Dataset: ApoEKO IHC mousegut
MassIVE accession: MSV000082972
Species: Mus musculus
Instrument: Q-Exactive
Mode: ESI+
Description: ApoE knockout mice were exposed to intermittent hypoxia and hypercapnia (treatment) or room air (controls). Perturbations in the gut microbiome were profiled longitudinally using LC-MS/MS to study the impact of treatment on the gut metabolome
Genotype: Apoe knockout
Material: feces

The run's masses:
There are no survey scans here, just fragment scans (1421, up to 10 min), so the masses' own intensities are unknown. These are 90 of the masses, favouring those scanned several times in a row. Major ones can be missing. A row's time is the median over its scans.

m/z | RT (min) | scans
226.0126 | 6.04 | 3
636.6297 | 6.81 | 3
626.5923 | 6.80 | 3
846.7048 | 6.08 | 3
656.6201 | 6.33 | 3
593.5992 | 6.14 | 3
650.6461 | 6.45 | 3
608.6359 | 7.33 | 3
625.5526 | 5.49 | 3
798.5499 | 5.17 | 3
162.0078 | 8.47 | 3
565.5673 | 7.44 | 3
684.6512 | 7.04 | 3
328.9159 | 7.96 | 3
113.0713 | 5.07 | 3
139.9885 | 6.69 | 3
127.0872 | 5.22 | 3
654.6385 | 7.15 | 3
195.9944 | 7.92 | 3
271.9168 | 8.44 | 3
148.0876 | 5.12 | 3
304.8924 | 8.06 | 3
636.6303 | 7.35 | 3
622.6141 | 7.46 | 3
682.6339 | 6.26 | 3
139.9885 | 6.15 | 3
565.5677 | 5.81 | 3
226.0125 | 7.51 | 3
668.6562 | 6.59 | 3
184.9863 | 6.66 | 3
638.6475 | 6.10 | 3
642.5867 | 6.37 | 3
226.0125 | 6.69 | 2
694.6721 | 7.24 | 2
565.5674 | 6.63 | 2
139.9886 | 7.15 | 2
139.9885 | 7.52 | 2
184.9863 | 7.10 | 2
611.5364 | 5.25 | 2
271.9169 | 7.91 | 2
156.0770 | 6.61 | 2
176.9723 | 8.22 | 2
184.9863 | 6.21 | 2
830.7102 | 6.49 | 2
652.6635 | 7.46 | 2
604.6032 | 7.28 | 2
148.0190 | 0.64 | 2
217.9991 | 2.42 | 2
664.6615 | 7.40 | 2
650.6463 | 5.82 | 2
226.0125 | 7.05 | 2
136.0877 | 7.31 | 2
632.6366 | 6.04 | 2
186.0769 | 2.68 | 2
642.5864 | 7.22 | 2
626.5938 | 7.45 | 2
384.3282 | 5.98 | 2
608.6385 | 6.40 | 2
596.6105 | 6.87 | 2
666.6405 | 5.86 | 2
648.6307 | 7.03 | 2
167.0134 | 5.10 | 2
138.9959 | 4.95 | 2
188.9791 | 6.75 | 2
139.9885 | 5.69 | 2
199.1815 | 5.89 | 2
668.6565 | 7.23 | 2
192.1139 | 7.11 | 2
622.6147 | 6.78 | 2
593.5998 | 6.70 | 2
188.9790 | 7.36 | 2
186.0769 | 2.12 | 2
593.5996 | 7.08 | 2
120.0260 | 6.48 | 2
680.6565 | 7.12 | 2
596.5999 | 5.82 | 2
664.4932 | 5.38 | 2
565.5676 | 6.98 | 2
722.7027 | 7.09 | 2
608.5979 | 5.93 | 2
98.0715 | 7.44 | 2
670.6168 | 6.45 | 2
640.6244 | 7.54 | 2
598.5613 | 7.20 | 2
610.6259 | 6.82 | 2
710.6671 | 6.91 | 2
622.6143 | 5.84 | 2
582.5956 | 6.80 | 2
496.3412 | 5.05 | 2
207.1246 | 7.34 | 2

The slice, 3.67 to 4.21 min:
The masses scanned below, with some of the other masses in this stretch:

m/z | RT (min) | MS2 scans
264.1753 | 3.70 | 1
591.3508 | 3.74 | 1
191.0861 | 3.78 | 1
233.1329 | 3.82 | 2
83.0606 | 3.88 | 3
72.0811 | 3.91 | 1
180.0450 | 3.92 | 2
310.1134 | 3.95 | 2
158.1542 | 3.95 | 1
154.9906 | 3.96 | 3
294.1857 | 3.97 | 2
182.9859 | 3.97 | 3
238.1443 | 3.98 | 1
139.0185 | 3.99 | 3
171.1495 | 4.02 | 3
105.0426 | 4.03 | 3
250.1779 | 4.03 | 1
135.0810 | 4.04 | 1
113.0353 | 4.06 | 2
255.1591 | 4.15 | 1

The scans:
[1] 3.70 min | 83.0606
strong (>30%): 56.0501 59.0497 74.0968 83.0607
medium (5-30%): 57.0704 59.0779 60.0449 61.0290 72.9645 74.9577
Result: Tentatively Fomepizole, Cc1cn[nH]c1 (C4H6N2, [M+H]+).

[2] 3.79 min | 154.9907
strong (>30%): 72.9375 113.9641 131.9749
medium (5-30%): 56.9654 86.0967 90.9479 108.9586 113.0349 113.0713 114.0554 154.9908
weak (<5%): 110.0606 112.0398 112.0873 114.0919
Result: Likely inorganic or metal-containing ion. Estimated probability 0.80.

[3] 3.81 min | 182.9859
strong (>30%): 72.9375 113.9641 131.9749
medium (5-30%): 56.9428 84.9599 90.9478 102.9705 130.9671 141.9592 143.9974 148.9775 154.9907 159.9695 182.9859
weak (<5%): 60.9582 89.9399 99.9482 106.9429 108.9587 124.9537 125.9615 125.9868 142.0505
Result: Likely inorganic or metal-containing ion. Estimated probability 0.80.

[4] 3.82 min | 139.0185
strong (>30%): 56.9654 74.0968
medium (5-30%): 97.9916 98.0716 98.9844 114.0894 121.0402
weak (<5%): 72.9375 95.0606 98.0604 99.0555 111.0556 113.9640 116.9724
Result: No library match. No formula scored well.

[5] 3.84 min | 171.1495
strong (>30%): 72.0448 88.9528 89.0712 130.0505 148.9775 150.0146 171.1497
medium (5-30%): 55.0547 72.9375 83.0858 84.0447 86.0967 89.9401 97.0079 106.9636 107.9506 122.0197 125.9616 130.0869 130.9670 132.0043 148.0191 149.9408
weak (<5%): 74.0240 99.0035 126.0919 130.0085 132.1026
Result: Tentatively 3-Cyclohexyl-1,1-dimethylurea, CN(C)C(=O)NC1CCCCC1 (C9H18N2O, [M+H]+).

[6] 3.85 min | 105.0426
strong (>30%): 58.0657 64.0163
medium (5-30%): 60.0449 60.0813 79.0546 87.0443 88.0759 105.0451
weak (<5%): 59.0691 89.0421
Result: The ion is C4H6N2Na+. Another ion of the same compound would help confirm this.

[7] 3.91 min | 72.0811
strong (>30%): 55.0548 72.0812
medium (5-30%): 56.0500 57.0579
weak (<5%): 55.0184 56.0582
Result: Ion C4H10N+, likely [M+H]+ of C4H9N; structure open. Estimated probability 0.87.
Annotated peaks:
  72.0812 = precursor
  56.0500 = C3H6N+
  55.0548 = C4H7+

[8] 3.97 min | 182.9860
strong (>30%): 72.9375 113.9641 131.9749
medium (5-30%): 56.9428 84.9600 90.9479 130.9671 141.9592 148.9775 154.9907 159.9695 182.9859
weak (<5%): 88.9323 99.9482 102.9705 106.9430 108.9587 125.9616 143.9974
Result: Likely inorganic or metal-containing ion. Estimated probability 0.80.

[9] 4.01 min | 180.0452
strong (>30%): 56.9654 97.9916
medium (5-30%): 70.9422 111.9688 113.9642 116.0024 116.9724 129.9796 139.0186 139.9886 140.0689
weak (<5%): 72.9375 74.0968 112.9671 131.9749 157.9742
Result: Likely calcium adduct ion: CaC6H10N3O+. Estimated probability 0.52.

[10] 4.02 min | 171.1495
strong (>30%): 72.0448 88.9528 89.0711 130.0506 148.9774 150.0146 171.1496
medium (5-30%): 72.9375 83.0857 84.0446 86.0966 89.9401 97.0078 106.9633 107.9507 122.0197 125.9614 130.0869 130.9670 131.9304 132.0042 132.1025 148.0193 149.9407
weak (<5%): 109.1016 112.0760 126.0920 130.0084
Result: Tentatively 3-Cyclohexyl-1,1-dimethylurea, CN(C)C(=O)NC1CCCCC1 (C9H18N2O, [M+H]+).

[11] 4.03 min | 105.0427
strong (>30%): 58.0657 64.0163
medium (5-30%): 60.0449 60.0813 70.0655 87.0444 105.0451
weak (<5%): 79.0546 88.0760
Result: The ion is C4H6N2Na+. Another ion of the same compound would help confirm this. Some main peaks are unassigned, so the spectrum may be mixed.

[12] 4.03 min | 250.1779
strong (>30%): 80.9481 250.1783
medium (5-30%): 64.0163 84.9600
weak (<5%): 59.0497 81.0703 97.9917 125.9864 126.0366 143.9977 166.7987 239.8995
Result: The ion is C13H25NNaO2+. Another ion of the same compound would help confirm this.

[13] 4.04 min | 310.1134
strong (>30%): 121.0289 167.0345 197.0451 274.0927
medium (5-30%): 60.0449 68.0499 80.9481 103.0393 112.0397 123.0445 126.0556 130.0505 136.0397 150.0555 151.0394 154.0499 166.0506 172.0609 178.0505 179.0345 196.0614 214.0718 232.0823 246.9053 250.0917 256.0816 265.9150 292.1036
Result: [M+H]+ of C11H19NO9; probably N-acetylneuraminate, CC(=O)NC1C(O)CC(O)(C(=O)O)OC1C(O)C(O)CO or a near isomer. Estimated probability 0.84.
Chance of each structure for C11H19NO9 [M+H]+:
  N-acetylneuraminate, CC(=O)NC1C(O)CC(O)(C(=O)O)OC1C(O)C(O)CO, p=28%
  Aceneuramic acid, CC(=O)NC(C(O)CC(=O)C(=O)O)C(O)C(O)C(O)CO, p=6%
  CC(=O)NC1C(O)CC(O)(C(=O)O)OC(CO)C(O)C1O, p=5%
  something else, p=61%
Annotated peaks:
  292.1036 = C11H18NO8+
  274.0927 = C11H16NO7+
  256.0816 = C11H14NO6+
  250.0917 = C9H16NO7+
  232.0823 = C9H14NO6+
  214.0718 = C9H12NO5+
  197.0451 = C9H9O5+
  196.0614 = C9H10NO4+
  179.0345 = C9H7O4+
  178.0505 = C9H8NO3+
  172.0609 = C7H10NO4+
  167.0345 = C8H7O4+
  166.0506 = C8H8NO3+
  154.0499 = C7H8NO3+
  151.0394 = C8H7O3+
  150.0555 = C8H8NO2+
  136.0397 = C7H6NO2+
  130.0505 = C5H8NO3+
  126.0556 = C6H8NO2+
  123.0445 = C7H7O2+
  121.0289 = C7H5O2+
  112.0397 = C5H6NO2+
  103.0393 = C4H7O3+
  68.0499 = C4H6N+
  60.0449 = C2H6NO+

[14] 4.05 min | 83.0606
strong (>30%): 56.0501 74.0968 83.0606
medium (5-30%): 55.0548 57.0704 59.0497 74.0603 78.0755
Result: Tentatively Fomepizole, Cc1cn[nH]c1 (C4H6N2, [M+H]+).

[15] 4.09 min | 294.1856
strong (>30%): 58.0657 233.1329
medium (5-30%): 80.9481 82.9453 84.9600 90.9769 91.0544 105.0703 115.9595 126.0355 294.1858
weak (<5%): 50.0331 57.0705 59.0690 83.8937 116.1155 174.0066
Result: Ion C20H24NO+, likely [M+H]+ of C20H23NO; structure open. Estimated probability 0.70.
Chance of each structure for C20H23NO [M+H]+:
  Amitriptylinoxide, C[N+](C)([O-])CCC=C1c2ccccc2CCc2ccccc21, p=33%
  1,2,5-trimethyl-4,4-diphenylpiperidin-3-one, CC1C(=O)C(c2ccccc2)(c2ccccc2)C(C)CN1C, p=3%
  something else, p=64%
Annotated peaks:
  294.1858 = precursor
  233.1329 = C18H17+
  105.0703 = C8H9+
  91.0544 = C7H7+
  58.0657 = C3H8N+
  57.0705 = C4H9+

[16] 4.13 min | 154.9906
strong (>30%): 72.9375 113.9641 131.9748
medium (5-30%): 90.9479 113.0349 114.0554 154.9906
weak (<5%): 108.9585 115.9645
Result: Likely inorganic or metal-containing ion. Estimated probability 0.80.

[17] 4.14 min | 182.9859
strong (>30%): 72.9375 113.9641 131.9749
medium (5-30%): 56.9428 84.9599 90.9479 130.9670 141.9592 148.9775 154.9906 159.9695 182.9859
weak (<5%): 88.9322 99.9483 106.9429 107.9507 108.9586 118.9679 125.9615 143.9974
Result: Likely inorganic or metal-containing ion. Estimated probability 0.80.

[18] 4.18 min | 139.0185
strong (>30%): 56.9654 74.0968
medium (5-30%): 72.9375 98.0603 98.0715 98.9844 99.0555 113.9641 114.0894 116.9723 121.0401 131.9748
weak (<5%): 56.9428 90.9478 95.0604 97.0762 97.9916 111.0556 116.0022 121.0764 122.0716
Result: Likely inorganic or metal-containing ion. This scan alone may not settle the call. Estimated probability 0.78.

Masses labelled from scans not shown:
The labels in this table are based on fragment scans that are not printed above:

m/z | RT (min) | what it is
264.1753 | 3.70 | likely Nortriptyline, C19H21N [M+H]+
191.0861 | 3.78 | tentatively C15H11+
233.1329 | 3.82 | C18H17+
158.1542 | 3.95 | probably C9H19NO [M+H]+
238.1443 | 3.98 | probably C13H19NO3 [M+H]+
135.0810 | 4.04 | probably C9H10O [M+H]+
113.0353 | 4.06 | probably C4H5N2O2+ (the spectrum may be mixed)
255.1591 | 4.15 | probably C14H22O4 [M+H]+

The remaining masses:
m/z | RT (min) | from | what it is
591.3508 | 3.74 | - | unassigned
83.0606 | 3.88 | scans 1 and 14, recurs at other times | tentatively Fomepizole, C4H6N2 [M+H]+ (perhaps background, or a peak's tail)
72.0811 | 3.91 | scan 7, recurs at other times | probably C4H9N [M+H]+ (perhaps background, or a peak's tail)
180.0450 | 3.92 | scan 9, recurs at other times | probably a calcium adduct ion (perhaps background, or a peak's tail)
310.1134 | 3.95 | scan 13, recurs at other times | likely N-acetylneuraminate or an isomer, C11H19NO9 [M+H]+ (perhaps background, or a peak's tail)
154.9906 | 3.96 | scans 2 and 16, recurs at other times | probably an inorganic or metal-containing ion (perhaps background, or a peak's tail)
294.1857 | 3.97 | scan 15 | probably C20H23NO [M+H]+
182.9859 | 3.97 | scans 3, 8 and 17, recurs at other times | probably an inorganic or metal-containing ion (perhaps background, or a peak's tail)
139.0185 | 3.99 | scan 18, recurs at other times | probably an inorganic or metal-containing ion (perhaps background, or a peak's tail)
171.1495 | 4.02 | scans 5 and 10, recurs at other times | tentatively 3-Cyclohexyl-1,1-dimethylurea, C9H18N2O [M+H]+ (perhaps background, or a peak's tail)
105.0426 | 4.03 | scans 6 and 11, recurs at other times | probably C4H6N2Na+ (perhaps background, or a peak's tail)
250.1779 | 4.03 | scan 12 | probably C13H25NNaO2+